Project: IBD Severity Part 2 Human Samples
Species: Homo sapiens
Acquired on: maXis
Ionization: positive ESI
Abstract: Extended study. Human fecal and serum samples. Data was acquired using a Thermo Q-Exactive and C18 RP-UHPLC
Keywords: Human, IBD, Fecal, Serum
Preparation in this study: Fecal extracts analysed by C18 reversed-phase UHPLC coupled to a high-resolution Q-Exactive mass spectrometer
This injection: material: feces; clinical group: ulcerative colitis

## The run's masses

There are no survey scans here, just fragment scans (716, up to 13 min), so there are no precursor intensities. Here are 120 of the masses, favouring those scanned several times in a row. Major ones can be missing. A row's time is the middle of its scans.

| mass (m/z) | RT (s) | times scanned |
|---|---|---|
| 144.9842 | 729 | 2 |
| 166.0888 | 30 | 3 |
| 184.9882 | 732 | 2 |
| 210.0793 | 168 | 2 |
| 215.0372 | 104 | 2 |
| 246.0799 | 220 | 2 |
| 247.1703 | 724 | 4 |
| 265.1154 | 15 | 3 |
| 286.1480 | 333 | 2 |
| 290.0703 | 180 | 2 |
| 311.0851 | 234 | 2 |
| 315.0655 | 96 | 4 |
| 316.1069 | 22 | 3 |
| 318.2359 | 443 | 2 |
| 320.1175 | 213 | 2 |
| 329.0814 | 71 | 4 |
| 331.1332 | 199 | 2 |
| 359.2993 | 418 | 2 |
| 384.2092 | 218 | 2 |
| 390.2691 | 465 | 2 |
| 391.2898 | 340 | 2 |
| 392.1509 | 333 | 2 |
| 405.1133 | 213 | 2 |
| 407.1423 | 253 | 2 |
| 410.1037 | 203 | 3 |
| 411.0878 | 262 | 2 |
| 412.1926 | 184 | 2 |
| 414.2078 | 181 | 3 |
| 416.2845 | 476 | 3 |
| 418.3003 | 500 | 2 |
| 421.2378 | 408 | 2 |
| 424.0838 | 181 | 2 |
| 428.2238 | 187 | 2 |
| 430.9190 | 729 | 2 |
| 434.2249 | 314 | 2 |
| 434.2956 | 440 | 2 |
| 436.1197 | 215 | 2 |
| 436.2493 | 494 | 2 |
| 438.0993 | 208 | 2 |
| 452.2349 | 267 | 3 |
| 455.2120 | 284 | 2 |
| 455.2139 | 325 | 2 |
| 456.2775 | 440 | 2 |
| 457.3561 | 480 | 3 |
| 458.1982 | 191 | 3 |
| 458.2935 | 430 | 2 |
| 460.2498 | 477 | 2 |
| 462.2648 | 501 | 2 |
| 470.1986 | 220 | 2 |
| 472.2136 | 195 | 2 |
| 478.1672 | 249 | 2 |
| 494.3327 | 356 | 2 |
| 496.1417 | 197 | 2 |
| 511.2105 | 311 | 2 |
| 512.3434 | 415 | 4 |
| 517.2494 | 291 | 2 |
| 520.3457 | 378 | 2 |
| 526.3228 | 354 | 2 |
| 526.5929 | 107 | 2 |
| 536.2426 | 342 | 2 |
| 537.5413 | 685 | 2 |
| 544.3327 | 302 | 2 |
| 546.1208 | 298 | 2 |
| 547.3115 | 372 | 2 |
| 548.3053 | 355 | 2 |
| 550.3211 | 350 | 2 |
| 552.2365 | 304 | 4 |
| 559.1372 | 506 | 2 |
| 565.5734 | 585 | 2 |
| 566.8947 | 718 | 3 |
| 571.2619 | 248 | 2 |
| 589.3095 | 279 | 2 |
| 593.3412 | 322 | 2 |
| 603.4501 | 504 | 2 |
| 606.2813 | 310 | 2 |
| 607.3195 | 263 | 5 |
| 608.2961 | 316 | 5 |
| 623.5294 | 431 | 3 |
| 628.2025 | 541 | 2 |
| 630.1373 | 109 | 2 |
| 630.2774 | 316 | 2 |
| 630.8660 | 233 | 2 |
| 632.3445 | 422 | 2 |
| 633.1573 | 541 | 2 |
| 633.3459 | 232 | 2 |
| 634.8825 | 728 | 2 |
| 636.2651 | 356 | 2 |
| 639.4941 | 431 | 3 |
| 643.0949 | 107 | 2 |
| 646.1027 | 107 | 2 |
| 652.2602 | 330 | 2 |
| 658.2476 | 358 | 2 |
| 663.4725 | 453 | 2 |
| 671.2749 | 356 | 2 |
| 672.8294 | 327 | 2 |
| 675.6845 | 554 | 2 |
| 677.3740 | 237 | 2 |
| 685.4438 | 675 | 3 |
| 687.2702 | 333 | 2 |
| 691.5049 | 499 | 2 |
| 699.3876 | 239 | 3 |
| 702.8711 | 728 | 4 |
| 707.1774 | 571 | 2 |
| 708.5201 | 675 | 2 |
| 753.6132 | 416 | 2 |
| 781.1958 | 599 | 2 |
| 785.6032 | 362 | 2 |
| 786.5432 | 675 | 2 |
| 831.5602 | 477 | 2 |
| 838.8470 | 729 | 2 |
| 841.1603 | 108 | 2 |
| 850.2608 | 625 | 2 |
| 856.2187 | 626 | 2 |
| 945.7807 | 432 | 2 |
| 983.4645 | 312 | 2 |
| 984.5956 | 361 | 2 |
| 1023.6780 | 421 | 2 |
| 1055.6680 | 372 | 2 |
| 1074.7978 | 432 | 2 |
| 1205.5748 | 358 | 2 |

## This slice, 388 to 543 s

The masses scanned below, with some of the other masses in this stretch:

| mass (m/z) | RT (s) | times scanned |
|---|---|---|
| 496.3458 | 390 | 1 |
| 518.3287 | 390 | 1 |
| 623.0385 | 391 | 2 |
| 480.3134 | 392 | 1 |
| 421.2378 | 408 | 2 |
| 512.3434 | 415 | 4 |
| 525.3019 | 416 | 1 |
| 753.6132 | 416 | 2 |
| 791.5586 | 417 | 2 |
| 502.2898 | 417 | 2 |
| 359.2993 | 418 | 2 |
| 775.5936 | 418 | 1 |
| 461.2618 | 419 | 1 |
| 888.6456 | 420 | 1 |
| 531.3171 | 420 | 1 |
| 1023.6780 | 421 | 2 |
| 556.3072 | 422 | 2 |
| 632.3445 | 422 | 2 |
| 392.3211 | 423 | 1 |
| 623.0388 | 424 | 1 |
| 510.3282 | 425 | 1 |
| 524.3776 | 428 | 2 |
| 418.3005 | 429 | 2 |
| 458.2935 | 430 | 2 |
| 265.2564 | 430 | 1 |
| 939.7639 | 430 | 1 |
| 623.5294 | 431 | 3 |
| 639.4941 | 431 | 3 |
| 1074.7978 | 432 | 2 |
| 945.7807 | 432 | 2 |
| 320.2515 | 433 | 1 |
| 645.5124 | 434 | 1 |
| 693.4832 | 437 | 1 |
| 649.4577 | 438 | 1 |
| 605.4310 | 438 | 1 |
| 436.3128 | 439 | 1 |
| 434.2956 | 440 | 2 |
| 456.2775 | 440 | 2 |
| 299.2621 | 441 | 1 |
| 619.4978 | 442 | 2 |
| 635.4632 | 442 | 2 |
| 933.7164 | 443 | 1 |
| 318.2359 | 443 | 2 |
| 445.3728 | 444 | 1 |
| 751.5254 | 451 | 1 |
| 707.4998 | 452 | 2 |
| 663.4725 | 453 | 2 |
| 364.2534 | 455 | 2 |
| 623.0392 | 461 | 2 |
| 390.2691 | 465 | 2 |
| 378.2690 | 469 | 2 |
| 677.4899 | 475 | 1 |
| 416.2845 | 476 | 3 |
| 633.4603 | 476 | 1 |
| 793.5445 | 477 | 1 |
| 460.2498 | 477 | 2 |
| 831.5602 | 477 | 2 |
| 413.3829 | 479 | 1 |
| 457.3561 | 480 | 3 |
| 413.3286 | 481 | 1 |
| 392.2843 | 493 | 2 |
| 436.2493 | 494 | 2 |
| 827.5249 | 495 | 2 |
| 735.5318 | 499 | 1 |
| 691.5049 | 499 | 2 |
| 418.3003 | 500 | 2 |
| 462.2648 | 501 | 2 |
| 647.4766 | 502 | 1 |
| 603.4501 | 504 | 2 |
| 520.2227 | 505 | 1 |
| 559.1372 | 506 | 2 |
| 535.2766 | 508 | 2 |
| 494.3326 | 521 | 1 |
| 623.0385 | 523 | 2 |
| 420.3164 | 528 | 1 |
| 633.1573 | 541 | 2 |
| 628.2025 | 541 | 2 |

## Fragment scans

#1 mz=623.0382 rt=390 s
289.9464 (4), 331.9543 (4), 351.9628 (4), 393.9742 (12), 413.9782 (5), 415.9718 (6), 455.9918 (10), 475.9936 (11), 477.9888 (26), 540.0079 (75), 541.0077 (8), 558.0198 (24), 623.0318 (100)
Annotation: Reads as inorganic or metal-containing ion. This scan alone may not settle the call. Confidence 0.78.

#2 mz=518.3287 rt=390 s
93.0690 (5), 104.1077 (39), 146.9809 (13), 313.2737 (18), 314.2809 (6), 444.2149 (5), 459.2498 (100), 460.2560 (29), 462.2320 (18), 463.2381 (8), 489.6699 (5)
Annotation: [M+Na]+ of LPC 16:0, C24H50NO7P. Confidence 0.94.
Assigned peaks:
m/z 93.0690 C7H9+
m/z 104.1077 C5H14NO+
m/z 146.9809 C2H5NaO4P+
m/z 313.2737 C19H37O3+
m/z 459.2498 C21H41NaO7P+

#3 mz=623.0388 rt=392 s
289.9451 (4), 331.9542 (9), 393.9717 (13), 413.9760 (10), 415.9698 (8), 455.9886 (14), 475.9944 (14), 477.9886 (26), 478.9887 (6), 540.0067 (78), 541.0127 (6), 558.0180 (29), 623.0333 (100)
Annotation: Reads as inorganic or metal-containing ion. This scan alone may not settle the call. Confidence 0.78.

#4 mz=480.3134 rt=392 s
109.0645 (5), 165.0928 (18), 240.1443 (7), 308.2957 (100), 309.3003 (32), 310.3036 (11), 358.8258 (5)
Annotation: Likely formula C23H46NO7P ([M+H]+, ion C23H47NO7P+). This scan alone may not settle the call. Confidence 0.74.
Assigned peaks:
m/z 109.0645 C7H9O+
m/z 308.2957 C20H38NO+

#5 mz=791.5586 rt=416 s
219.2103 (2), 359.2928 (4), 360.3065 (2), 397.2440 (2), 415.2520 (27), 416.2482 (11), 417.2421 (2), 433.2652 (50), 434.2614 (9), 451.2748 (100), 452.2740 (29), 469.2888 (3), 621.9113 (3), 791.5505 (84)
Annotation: Tentative composition C48H80KO6+. Another ion of the same compound would help confirm this. Confidence 0.73.
Assigned peaks:
m/z 359.2928 C24H39O2+
m/z 433.2652 C24H42KO4+
m/z 451.2748 C24H44KO5+
m/z 791.5505 C48H80KO6+ (precursor)

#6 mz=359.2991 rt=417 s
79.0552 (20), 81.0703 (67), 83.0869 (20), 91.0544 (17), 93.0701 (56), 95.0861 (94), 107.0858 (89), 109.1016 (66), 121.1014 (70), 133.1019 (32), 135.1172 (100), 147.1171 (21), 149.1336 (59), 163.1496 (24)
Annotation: [M+H-H2O]+ of C24H40O3; best candidate, uncertain: Lithocholic acid, CC(CCC(=O)O)C1CCC2C3CCC4CC(O)CCC4(C)C3CCC12C. Confidence 0.60. Class: Steroids and steroid derivatives.
Chance of each structure for C24H40O3 [M+H-H2O]+:
Lithocholic acid, CC(CCC(=O)O)C1CCC2C3CCC4CC(O)CCC4(C)C3CCC12C: 0.60
CC(CCC(=O)O)C1CCC2C3CCC4CCCC(O)C4(C)C3CCC12C: 0.04
7alpha-Hydroxy-5beta-cholan-24-oic Acid, CC(CCC(=O)O)C1CCC2C3C(O)CC4CCCCC4(C)C3CCC12C: 0.03
other: 0.33
Assigned peaks:
m/z 79.0552 C6H7+
m/z 81.0703 C6H9+
m/z 83.0869 C6H11+
m/z 91.0544 C7H7+
m/z 93.0701 C7H9+
m/z 95.0861 C7H11+
m/z 107.0858 C8H11+
m/z 109.1016 C8H13+
m/z 121.1014 C9H13+
m/z 133.1019 C10H13+
m/z 135.1172 C10H15+
m/z 147.1171 C11H15+

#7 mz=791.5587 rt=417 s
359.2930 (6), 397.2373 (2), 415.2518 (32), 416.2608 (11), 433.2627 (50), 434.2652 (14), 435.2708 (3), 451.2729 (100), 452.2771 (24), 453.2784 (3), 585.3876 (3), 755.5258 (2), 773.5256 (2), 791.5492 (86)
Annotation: Tentative composition C48H80KO6+. Another ion of the same compound would help confirm this.

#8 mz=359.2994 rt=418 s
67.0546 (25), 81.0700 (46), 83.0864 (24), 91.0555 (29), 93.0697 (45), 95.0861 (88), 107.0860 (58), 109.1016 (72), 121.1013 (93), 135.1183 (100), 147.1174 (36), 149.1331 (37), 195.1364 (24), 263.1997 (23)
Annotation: [M+H-H2O]+ of C24H40O3; best candidate, uncertain: Lithocholic acid, CC(CCC(=O)O)C1CCC2C3CCC4CC(O)CCC4(C)C3CCC12C. Confidence 0.60. Class: Steroids and steroid derivatives.
Chance of each structure for C24H40O3 [M+H-H2O]+:
Lithocholic acid, CC(CCC(=O)O)C1CCC2C3CCC4CC(O)CCC4(C)C3CCC12C: 0.60
CC(CCC(=O)O)C1CCC2C3CCC4CCCC(O)C4(C)C3CCC12C: 0.04
7alpha-Hydroxy-5beta-cholan-24-oic Acid, CC(CCC(=O)O)C1CCC2C3C(O)CC4CCCCC4(C)C3CCC12C: 0.03
other: 0.33
Assigned peaks:
m/z 67.0546 C5H7+
m/z 81.0700 C6H9+
m/z 83.0864 C6H11+
m/z 91.0555 C7H7+
m/z 93.0697 C7H9+
m/z 95.0861 C7H11+
m/z 107.0860 C8H11+
m/z 109.1016 C8H13+
m/z 121.1013 C9H13+
m/z 147.1174 C11H15+
m/z 149.1331 C11H17+
m/z 195.1364 C12H19O2+
m/z 263.1997 C17H27O2+

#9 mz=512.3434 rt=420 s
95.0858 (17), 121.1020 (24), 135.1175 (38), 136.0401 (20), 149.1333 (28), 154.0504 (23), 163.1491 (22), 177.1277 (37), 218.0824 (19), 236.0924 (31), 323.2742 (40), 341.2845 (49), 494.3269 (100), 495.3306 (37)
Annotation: Tentative composition C31H46NO5+. This scan alone may not settle the call. Confidence 0.72.
Chance of each structure for C31H45NO5 [M+H]+:
CC(CCC(=O)Nc1ccc(O)c(C(=O)O)c1)C1CCC2C3CCC4CC(O)CCC4(C)C3CCC12C (in silico): 0.11
CC(CCC(=O)Nc1ccc(O)c(C(=O)O)c1)C1CCC2C3C(O)CC4CCCCC4(C)C3CCC12C: 0.04
other: 0.85
Assigned peaks:
m/z 95.0858 C7H11+
m/z 121.1020 C9H13+
m/z 135.1175 C10H15+
m/z 136.0401 C7H6NO2+
m/z 149.1333 C11H17+
m/z 154.0504 C7H8NO3+
m/z 163.1491 C12H19+
m/z 177.1277 C12H17O+
m/z 218.0824 C12H12NO3+
m/z 236.0924 C12H14NO4+
m/z 323.2742 C24H35+
m/z 341.2845 C24H37O+
m/z 494.3269 C31H44NO4+

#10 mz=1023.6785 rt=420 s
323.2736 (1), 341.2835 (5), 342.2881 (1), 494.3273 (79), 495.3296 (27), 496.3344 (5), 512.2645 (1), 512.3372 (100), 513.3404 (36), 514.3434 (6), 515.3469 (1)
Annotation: Tentative composition C62H91N2O10+. Confidence 0.90. Class: Steroids and steroid derivatives.
Chance of each structure for C31H45NO5 [2M+H]+:
CC(CCC(=O)Nc1ccc(O)c(C(=O)O)c1)C1CCC2C3CCC4CC(O)CCC4(C)C3CCC12C (in silico): 0.19
other: 0.81
Assigned peaks:
m/z 341.2835 C24H37O+

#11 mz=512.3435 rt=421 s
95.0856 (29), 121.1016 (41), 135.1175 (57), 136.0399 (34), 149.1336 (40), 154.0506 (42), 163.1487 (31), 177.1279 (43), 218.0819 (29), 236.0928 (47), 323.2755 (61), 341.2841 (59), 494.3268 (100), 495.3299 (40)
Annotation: Tentative composition C31H46NO5+. This scan alone may not settle the call. Confidence 0.72.
Chance of each structure for C31H45NO5 [M+H]+:
CC(CCC(=O)Nc1ccc(O)c(C(=O)O)c1)C1CCC2C3CCC4CC(O)CCC4(C)C3CCC12C (in silico): 0.11
CC(CCC(=O)Nc1ccc(O)c(C(=O)O)c1)C1CCC2C3C(O)CC4CCCCC4(C)C3CCC12C: 0.04
other: 0.85
Assigned peaks:
m/z 95.0856 C7H11+
m/z 121.1016 C9H13+
m/z 135.1175 C10H15+
m/z 136.0399 C7H6NO2+
m/z 149.1336 C11H17+
m/z 154.0506 C7H8NO3+
m/z 163.1487 C12H19+
m/z 177.1279 C12H17O+
m/z 218.0819 C12H12NO3+
m/z 236.0928 C12H14NO4+
m/z 323.2755 C24H35+
m/z 341.2841 C24H37O+
m/z 494.3268 C31H44NO4+

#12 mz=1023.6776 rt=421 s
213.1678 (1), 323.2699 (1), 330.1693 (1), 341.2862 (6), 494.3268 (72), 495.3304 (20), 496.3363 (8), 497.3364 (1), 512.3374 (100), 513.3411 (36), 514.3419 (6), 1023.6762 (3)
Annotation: Tentative composition C62H91N2O10+. Confidence 0.90. Class: Steroids and steroid derivatives.
Chance of each structure for C31H45NO5 [2M+H]+:
CC(CCC(=O)Nc1ccc(O)c(C(=O)O)c1)C1CCC2C3CCC4CC(O)CCC4(C)C3CCC12C (in silico): 0.19
other: 0.81

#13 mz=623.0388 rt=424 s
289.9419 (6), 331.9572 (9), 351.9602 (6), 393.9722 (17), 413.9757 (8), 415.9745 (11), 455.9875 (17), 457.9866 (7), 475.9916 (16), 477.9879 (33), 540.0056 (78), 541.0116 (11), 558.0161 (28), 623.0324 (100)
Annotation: Reads as inorganic or metal-containing ion. This scan alone may not settle the call. Confidence 0.78.

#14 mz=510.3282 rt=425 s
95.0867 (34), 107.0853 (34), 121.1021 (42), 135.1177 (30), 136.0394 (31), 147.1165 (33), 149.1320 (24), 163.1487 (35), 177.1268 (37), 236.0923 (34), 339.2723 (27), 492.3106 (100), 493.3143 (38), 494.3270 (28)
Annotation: Tentative composition C31H44NO5+. This scan alone may not settle the call. Confidence 0.72.
Assigned peaks:
m/z 95.0867 C7H11+
m/z 107.0853 C8H11+
m/z 121.1021 C9H13+
m/z 135.1177 C10H15+
m/z 136.0394 C7H6NO2+
m/z 147.1165 C11H15+
m/z 149.1320 C11H17+
m/z 163.1487 C12H19+
m/z 177.1268 C12H17O+
m/z 236.0923 C12H14NO4+
m/z 492.3106 C31H42NO4+

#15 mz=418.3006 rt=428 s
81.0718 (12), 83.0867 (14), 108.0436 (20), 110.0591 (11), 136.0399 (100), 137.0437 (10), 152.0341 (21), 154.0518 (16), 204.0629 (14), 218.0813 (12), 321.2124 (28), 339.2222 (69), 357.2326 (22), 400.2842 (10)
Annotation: A weak lead: FA 18:1 amide of 5-aminosalicylic acid, C25H39NO4, [M+H]+. Confidence 0.58.
Assigned peaks:
m/z 83.0867 C6H11+
m/z 108.0436 C6H6NO+
m/z 110.0591 C6H8NO+
m/z 136.0399 C7H6NO2+
m/z 152.0341 C7H6NO3+
m/z 204.0629 C11H10NO3+
m/z 218.0813 C12H12NO3+
m/z 400.2842 C25H38NO3+

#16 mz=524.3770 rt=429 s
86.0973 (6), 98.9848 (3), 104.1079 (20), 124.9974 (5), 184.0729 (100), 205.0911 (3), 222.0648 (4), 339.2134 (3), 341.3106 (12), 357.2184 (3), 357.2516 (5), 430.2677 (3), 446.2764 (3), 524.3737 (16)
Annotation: Tentative composition C26H55NO7P+. Confidence 0.85. Class: Glycerophospholipids. This scan alone may not settle the call.
Assigned peaks:
m/z 86.0973 C5H12N+
m/z 104.1079 C5H14NO+
m/z 124.9974 C2H6O4P+
m/z 524.3737 C26H55NO7P+ (precursor)

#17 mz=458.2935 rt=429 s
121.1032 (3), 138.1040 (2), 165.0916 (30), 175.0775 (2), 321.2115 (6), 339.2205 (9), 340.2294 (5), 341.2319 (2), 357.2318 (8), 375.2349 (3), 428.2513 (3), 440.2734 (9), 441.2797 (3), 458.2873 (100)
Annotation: Likely formula C25H41NO5 ([M+Na]+, ion C25H41NNaO5+). Confidence 0.84. Class: Benzene and substituted derivatives. Another ion of the same compound would help confirm this.
Assigned peaks:
m/z 165.0916 C10H13O2+
m/z 440.2734 C25H39NNaO4+
m/z 458.2873 C25H41NNaO5+ (precursor)

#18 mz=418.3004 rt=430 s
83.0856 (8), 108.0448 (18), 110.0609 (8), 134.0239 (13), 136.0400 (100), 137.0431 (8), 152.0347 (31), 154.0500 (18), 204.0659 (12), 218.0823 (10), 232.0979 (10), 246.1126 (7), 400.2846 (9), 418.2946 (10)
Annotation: Tentative composition C25H40NO4+. Another ion of the same compound would help confirm this. Confidence 0.56.
Assigned peaks:
m/z 83.0856 C6H11+
m/z 108.0448 C6H6NO+
m/z 110.0609 C6H8NO+
m/z 134.0239 C7H4NO2+
m/z 136.0400 C7H6NO2+
m/z 152.0347 C7H6NO3+
m/z 154.0500 C7H8NO3+
m/z 204.0659 C11H10NO3+
m/z 218.0823 C12H12NO3+
m/z 232.0979 C13H14NO3+
m/z 246.1126 C14H16NO3+
m/z 400.2846 C25H38NO3+
m/z 418.2946 C25H40NO4+ (precursor)

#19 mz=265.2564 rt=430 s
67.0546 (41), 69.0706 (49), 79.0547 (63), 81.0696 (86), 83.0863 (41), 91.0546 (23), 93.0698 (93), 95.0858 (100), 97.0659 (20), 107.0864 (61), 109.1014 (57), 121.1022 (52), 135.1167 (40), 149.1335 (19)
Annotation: Tentative composition C18H33O+. Another ion of the same compound would help confirm this. Confidence 0.59.
Assigned peaks:
m/z 67.0546 C5H7+
m/z 69.0706 C5H9+
m/z 79.0547 C6H7+
m/z 81.0696 C6H9+
m/z 83.0863 C6H11+
m/z 91.0546 C7H7+
m/z 93.0698 C7H9+
m/z 95.0858 C7H11+
m/z 97.0659 C6H9O+
m/z 107.0864 C8H11+
m/z 109.1014 C8H13+
m/z 121.1022 C9H13+
m/z 135.1167 C10H15+
m/z 149.1335 C11H17+

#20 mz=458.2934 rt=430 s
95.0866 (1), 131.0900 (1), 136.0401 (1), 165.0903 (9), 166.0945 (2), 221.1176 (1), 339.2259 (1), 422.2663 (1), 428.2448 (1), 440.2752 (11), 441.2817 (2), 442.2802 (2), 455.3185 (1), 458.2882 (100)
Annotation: Likely formula C25H41NO5 ([M+Na]+, ion C25H41NNaO5+). Confidence 0.87. Class: Benzene and substituted derivatives. Another ion of the same compound would help confirm this.
Assigned peaks:
m/z 95.0866 C7H11+
m/z 136.0401 C7H6NO2+
m/z 165.0903 C10H13O2+
m/z 221.1176 C13H17O3+
m/z 339.2259 C21H32NaO2+
m/z 440.2752 C25H39NNaO4+
m/z 458.2882 C25H41NNaO5+ (precursor)

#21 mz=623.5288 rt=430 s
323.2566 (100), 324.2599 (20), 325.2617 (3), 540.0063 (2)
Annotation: Ion formula C36H72NaO6+; adduct and structure open. Confidence 0.97. Class: Fatty Acyls.

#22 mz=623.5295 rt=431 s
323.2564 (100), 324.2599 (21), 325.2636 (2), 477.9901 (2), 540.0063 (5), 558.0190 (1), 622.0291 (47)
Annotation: Tentative composition C36H72NaO6+. This scan alone may not settle the call. Confidence 0.88.

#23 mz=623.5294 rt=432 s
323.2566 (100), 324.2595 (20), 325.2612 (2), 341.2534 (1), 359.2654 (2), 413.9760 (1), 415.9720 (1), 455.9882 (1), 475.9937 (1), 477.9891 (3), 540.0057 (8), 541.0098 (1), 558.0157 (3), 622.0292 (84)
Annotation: Tentative composition C36H72NaO6+. This scan alone may not settle the call.

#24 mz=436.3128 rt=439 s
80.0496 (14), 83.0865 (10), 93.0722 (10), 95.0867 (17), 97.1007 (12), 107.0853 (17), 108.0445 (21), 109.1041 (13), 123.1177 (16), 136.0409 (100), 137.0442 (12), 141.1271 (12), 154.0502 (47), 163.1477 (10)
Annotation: Likely formula C25H41NO5 ([M+H]+, ion C25H42NO5+). This scan alone may not settle the call. Confidence 0.75.
Chance of each structure for C25H41NO5 [M+H]+:
CCCCCCC(O)CCCCCCCCCCC(=O)Nc1ccc(O)c(C(=O)O)c1 (in silico): 0.15
other: 0.85
Assigned peaks:
m/z 80.0496 C5H6N+
m/z 83.0865 C6H11+
m/z 95.0867 C7H11+
m/z 97.1007 C7H13+
m/z 107.0853 C8H11+
m/z 108.0445 C6H6NO+
m/z 123.1177 C9H15+
m/z 141.1271 C9H17O+
m/z 154.0502 C7H8NO3+
m/z 163.1477 C12H19+

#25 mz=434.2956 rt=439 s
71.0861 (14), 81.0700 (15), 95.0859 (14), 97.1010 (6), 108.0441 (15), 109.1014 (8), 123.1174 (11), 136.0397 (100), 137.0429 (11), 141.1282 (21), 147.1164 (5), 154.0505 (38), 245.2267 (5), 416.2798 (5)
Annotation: Ion formula C25H40NO5+; adduct and structure open. This scan alone may not settle the call. Confidence 0.90.
Assigned peaks:
m/z 71.0861 C5H11+
m/z 81.0700 C6H9+
m/z 95.0859 C7H11+
m/z 97.1010 C7H13+
m/z 108.0441 C6H6NO+
m/z 109.1014 C8H13+
m/z 123.1174 C9H15+
m/z 136.0397 C7H6NO2+
m/z 141.1282 C9H17O+
m/z 147.1164 C11H15+
m/z 154.0505 C7H8NO3+
m/z 245.2267 C18H29+
m/z 416.2798 C25H38NO4+

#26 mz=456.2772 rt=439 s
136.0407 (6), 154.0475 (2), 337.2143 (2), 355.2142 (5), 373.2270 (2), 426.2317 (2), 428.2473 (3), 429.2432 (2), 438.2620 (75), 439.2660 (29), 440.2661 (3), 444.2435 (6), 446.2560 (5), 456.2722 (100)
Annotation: Tentative composition C25H39NNaO5+. Confidence 0.74.
Assigned peaks:
m/z 438.2620 C25H37NNaO4+
m/z 456.2722 C25H39NNaO5+ (precursor)

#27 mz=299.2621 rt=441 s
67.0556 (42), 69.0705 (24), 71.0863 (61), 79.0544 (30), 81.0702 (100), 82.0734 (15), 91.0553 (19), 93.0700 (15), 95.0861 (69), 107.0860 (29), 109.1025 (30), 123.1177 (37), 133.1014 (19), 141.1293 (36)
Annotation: A weak lead: FA 18:1;O, C18H34O3, [M+H]+. Confidence 0.55.
Assigned peaks:
m/z 67.0556 C5H7+
m/z 69.0705 C5H9+
m/z 71.0863 C5H11+
m/z 79.0544 C6H7+
m/z 81.0702 C6H9+
m/z 91.0553 C7H7+
m/z 93.0700 C7H9+
m/z 95.0861 C7H11+
m/z 107.0860 C8H11+
m/z 109.1025 C8H13+
m/z 123.1177 C9H15+
m/z 133.1014 C10H13+

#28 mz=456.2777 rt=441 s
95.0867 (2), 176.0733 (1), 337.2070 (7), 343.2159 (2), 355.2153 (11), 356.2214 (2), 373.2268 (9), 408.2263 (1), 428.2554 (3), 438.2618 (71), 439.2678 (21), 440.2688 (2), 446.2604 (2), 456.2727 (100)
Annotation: Tentative composition C25H39NNaO5+. Confidence 0.74.
Assigned peaks:
m/z 438.2618 C25H37NNaO4+
m/z 456.2727 C25H39NNaO5+ (precursor)

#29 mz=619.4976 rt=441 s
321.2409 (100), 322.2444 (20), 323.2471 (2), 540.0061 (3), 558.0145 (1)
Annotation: Comes out with scan 27, and together they fit one molecule, C18H34O3, as [M+H]+ there and [2M+Na]+ here. That would make the ion C36H68NaO6+.

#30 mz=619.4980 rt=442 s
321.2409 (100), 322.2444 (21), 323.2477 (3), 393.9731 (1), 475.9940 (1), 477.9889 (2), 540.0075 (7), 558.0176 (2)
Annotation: Appears at about the same time as scan 27, and together they fit one molecule, C18H34O3, as [M+H]+ there and [2M+Na]+ here. So this ion is probably C36H68NaO6+.

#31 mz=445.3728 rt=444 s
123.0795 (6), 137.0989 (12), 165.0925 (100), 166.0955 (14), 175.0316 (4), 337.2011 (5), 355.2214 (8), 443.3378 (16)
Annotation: Tentative composition C29H49O3+. This scan alone may not settle the call.

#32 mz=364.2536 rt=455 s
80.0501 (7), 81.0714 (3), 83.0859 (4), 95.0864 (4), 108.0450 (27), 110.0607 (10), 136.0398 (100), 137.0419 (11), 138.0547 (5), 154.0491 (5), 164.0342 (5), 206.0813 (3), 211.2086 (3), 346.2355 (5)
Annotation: Likely 2-hydroxy-5-(tetradecanoylamino)benzoic acid, CCCCCCCCCCCCCC(=O)Nc1ccc(O)c(C(=O)O)c1 or a close isomer (C21H33NO4, [M+H]+). Confidence 0.77. Class: Benzene and substituted derivatives.
Assigned peaks:
m/z 80.0501 C5H6N+
m/z 108.0450 C6H6NO+
m/z 110.0607 C6H8NO+
m/z 136.0398 C7H6NO2+
m/z 138.0547 C7H8NO2+
m/z 154.0491 C7H8NO3+
m/z 164.0342 C8H6NO3+
m/z 346.2355 C21H32NO3+

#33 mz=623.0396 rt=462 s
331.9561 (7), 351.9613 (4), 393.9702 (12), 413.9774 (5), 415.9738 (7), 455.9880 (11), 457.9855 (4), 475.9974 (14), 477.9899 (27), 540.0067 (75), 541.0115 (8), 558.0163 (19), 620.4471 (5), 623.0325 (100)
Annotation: Reads as inorganic or metal-containing ion. This scan alone may not settle the call. Confidence 0.76.

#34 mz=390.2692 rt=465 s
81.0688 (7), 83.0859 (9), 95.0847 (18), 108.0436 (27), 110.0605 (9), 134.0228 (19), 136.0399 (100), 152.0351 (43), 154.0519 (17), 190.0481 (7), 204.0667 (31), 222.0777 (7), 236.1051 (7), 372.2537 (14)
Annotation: Likely formula C23H35NO4 ([M+H]+, ion C23H36NO4+). Confidence 0.88. Class: Benzene and substituted derivatives.
Assigned peaks:
m/z 81.0688 C6H9+
m/z 83.0859 C6H11+
m/z 95.0847 C7H11+
m/z 108.0436 C6H6NO+
m/z 110.0605 C6H8NO+
m/z 134.0228 C7H4NO2+
m/z 136.0399 C7H6NO2+
m/z 152.0351 C7H6NO3+
m/z 190.0481 C10H8NO3+
m/z 204.0667 C11H10NO3+
m/z 372.2537 C23H34NO3+

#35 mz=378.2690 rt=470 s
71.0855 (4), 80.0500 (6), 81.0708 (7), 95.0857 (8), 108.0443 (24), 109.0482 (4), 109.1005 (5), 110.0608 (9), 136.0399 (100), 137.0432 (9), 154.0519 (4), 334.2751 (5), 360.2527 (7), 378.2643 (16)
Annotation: Likely formula C22H35NO4 ([M+H]+, ion C22H36NO4+). Confidence 0.99. Class: Benzene and substituted derivatives.
Chance of each structure for C22H35NO4 [M+H]+:
CCCCCCCCCCCCCCC(=O)Nc1ccc(O)c(C(=O)O)c1 (in silico): 0.15
other: 0.85
Assigned peaks:
m/z 71.0855 C5H11+
m/z 80.0500 C5H6N+
m/z 81.0708 C6H9+
m/z 95.0857 C7H11+
m/z 108.0443 C6H6NO+
m/z 109.1005 C8H13+
m/z 110.0608 C6H8NO+
m/z 136.0399 C7H6NO2+
m/z 334.2751 C21H36NO2+
m/z 360.2527 C22H34NO3+
m/z 378.2643 C22H36NO4+ (precursor)

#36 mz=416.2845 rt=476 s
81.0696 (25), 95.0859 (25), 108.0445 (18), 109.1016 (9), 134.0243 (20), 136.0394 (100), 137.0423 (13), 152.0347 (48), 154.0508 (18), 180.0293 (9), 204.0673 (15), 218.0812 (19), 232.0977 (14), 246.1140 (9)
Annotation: Likely formula C25H37NO4 ([M+H]+, ion C25H38NO4+). Confidence 0.81. Class: Benzene and substituted derivatives. This scan alone may not settle the call.
Assigned peaks:
m/z 81.0696 C6H9+
m/z 95.0859 C7H11+
m/z 108.0445 C6H6NO+
m/z 109.1016 C8H13+
m/z 134.0243 C7H4NO2+
m/z 136.0394 C7H6NO2+
m/z 152.0347 C7H6NO3+
m/z 154.0508 C7H8NO3+
m/z 180.0293 C8H6NO4+
m/z 218.0812 C12H12NO3+
m/z 232.0977 C13H14NO3+
m/z 246.1140 C14H16NO3+

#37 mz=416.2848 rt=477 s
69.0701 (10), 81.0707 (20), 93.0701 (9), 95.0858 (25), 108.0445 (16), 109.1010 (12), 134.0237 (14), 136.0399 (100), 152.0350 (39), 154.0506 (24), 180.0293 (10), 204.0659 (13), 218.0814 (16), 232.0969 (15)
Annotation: Likely formula C25H37NO4 ([M+H]+, ion C25H38NO4+). This scan alone may not settle the call. Confidence 0.74.
Assigned peaks:
m/z 69.0701 C5H9+
m/z 81.0707 C6H9+
m/z 93.0701 C7H9+
m/z 95.0858 C7H11+
m/z 108.0445 C6H6NO+
m/z 109.1010 C8H13+
m/z 134.0237 C7H4NO2+
m/z 136.0399 C7H6NO2+
m/z 152.0350 C7H6NO3+
m/z 154.0506 C7H8NO3+
m/z 180.0293 C8H6NO4+
m/z 204.0659 C11H10NO3+
m/z 218.0814 C12H12NO3+
m/z 232.0969 C13H14NO3+

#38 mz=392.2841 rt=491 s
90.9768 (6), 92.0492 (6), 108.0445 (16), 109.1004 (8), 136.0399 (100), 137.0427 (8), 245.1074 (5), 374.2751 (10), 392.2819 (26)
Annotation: [M+H]+ of C23H37NO4; a weak lead is 5-(hexadecanoylamino)-2-hydroxybenzoic acid, CCCCCCCCCCCCCCCC(=O)Nc1ccc(O)c(C(=O)O)c1 or something close to it. Confidence 0.68. Class: Benzene and substituted derivatives. This scan alone may not settle the call.
Assigned peaks:
m/z 92.0492 C6H6N+
m/z 108.0445 C6H6NO+
m/z 109.1004 C8H13+
m/z 136.0399 C7H6NO2+
m/z 392.2819 C23H38NO4+ (precursor)

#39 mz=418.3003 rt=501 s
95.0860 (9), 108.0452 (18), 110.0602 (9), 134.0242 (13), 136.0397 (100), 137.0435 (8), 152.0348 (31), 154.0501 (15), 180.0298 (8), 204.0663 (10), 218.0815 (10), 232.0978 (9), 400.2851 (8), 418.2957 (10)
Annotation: Likely formula C25H39NO4 ([M+H]+, ion C25H40NO4+). Confidence 0.98. Class: Benzene and substituted derivatives.
Assigned peaks:
m/z 95.0860 C7H11+
m/z 108.0452 C6H6NO+
m/z 110.0602 C6H8NO+
m/z 134.0242 C7H4NO2+
m/z 136.0397 C7H6NO2+
m/z 152.0348 C7H6NO3+
m/z 154.0501 C7H8NO3+
m/z 180.0298 C8H6NO4+
m/z 204.0663 C11H10NO3+
m/z 218.0815 C12H12NO3+
m/z 232.0978 C13H14NO3+
m/z 400.2851 C25H38NO3+
m/z 418.2957 C25H40NO4+ (precursor)

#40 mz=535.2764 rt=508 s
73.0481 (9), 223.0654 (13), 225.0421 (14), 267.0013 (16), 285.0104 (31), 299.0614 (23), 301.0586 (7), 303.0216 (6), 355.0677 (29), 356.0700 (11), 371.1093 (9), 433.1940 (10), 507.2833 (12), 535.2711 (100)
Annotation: Reads as siloxane background ion. Confidence 0.95.

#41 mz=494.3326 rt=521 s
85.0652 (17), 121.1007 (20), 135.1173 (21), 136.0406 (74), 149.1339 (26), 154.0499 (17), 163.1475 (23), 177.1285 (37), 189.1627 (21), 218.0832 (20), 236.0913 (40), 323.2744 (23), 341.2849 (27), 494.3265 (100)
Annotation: Tentative composition C31H44NO4+. Confidence 0.89. Class: Steroids and steroid derivatives.
Assigned peaks:
m/z 85.0652 C5H9O+
m/z 121.1007 C9H13+
m/z 135.1173 C10H15+
m/z 154.0499 C7H8NO3+
m/z 163.1475 C12H19+
m/z 177.1285 C12H17O+
m/z 189.1627 C14H21+
m/z 236.0913 C12H14NO4+
m/z 323.2744 C24H35+
m/z 341.2849 C24H37O+
m/z 494.3265 C31H44NO4+ (precursor)

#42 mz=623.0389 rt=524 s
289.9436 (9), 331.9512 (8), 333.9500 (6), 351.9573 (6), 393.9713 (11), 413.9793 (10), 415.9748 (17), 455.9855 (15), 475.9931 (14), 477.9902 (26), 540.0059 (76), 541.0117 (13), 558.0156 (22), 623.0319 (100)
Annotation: Reads as inorganic or metal-containing ion. This scan alone may not settle the call. Confidence 0.77.

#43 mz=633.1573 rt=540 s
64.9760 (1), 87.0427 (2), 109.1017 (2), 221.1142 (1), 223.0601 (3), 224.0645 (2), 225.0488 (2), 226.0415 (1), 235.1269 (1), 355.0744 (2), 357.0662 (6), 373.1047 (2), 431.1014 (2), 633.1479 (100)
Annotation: Reads as siloxane background ion. This scan alone may not settle the call. Confidence 0.90.

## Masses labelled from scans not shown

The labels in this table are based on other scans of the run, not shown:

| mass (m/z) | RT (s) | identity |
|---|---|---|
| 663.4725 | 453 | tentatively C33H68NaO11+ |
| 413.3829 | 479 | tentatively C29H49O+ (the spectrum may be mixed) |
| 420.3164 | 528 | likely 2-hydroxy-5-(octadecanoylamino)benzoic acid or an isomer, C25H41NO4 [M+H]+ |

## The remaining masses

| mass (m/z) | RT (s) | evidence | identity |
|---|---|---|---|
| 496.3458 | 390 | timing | probably [M+H]+ of the molecule that gives 518.3287 (LPC 16:0) |
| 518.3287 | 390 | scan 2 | LPC 16:0, C24H50NO7P [M+Na]+ |
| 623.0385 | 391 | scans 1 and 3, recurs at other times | probably an inorganic or metal-containing ion (perhaps background, or a peak's tail) |
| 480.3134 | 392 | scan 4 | probably C23H46NO7P [M+H]+ |
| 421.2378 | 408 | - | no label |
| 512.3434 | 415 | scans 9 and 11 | tentatively C31H46NO5+ |
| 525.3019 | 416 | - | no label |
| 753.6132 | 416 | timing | probably [2M+H]+ of the molecule that gives 359.2993 (tentatively Lithocholic acid) |
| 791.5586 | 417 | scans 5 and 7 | tentatively C48H80KO6+ |
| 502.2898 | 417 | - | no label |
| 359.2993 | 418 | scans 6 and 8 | tentatively Lithocholic acid, C24H40O3 [M+H-H2O]+ |
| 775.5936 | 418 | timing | probably [2M+Na]+ of the molecule that gives 359.2993 (tentatively Lithocholic acid) |
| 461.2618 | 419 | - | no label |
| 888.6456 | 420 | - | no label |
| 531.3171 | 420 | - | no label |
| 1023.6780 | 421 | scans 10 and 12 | tentatively C62H91N2O10+ |
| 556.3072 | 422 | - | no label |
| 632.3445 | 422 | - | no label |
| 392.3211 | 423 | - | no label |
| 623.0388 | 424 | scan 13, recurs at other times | probably an inorganic or metal-containing ion (perhaps background, or a peak's tail) |
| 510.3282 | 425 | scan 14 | tentatively C31H44NO5+ |
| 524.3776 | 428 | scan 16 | tentatively C26H55NO7P+ |
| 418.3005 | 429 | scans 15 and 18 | tentatively FA 18:1 amide of 5-aminosalicylic acid, C25H39NO4 [M+H]+ |
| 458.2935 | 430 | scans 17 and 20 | probably C25H41NO5 [M+Na]+ |
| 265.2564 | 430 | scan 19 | tentatively C18H33O+ |
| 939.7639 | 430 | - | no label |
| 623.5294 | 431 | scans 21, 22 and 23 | C36H72NaO6+ |
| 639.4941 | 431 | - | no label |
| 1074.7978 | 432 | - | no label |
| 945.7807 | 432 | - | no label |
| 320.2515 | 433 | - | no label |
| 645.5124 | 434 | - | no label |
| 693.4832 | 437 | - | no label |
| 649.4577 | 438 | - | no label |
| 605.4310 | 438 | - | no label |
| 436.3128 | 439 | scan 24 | probably C25H41NO5 [M+H]+ |
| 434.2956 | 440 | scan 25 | probably C25H40NO5+ |
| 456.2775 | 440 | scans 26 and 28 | tentatively C25H39NNaO5+ |
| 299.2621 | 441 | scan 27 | tentatively FA 18:1;O, C18H34O3 [M+H]+ |
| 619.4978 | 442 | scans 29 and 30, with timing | probably [2M+Na]+ of the molecule that gives 299.2621 (tentatively FA 18:1;O) |
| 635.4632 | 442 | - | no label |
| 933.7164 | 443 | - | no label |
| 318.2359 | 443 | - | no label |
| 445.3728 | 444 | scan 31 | tentatively C29H49O3+ |
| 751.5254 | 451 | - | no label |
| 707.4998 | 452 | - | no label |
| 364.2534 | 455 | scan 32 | likely 2-hydroxy-5-(tetradecanoylamino)benzoic acid or an isomer, C21H33NO4 [M+H]+ |
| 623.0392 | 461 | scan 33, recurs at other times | probably an inorganic or metal-containing ion (perhaps background, or a peak's tail) |
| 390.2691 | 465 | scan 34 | probably C23H35NO4 [M+H]+ |
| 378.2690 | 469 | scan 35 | probably C22H35NO4 [M+H]+ |
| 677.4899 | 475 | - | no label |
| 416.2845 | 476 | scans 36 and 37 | probably C25H37NO4 [M+H]+ |
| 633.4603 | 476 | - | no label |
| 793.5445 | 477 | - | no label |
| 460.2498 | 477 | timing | probably [M+2Na-H]+ of the molecule that gives 416.2845 (C25H37NO4) |
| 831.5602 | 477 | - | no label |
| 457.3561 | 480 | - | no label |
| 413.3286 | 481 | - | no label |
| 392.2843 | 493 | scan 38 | tentatively 5-(hexadecanoylamino)-2-hydroxybenzoic acid or an isomer, C23H37NO4 [M+H]+ |
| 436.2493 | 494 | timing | probably [M+2Na-H]+ of the molecule that gives 392.2843 (tentatively 5-(hexadecanoylamino)-2-hydroxybenzoic acid or an isomer) |
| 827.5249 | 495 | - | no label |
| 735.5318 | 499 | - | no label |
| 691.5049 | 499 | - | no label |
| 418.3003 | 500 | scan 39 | probably C25H39NO4 [M+H]+ |
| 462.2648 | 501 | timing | probably [M+2Na-H]+ of the molecule that gives 418.3003 (C25H39NO4) |
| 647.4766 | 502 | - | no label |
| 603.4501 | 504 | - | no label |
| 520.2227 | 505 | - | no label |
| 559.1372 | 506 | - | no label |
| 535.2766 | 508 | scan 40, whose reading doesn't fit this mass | no label |
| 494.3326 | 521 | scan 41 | tentatively C31H44NO4+ |
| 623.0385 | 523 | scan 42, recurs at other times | probably an inorganic or metal-containing ion (perhaps background, or a peak's tail) |
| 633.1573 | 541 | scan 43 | probably a siloxane background ion |
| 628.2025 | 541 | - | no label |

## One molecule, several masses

- At 390 s, 2 masses probably come from one molecule, LPC 16:0 (C24H50NO7P): 518.3287 [M+Na]+ and 496.3458 [M+H]+.
- At 418 s, 3 masses probably come from one molecule, tentatively Lithocholic acid (C24H40O3): 359.2993 [M+H-H2O]+, 753.6132 [2M+H]+ and 775.5936 [2M+Na]+.
- At 441 s, 2 masses probably come from one molecule, tentatively FA 18:1;O (C18H34O3): 299.2621 [M+H]+ and 619.4978 [2M+Na]+.
- At 476 s, 2 masses probably come from one molecule, C25H37NO4: 416.2845 [M+H]+ and 460.2498 [M+2Na-H]+.
- At 493 s, 2 masses probably come from one molecule, tentatively 5-(hexadecanoylamino)-2-hydroxybenzoic acid or an isomer (C23H37NO4): 392.2843 [M+H]+ and 436.2493 [M+2Na-H]+.
- At 500 s, 2 masses probably come from one molecule, C25H39NO4: 418.3003 [M+H]+ and 462.2648 [M+2Na-H]+.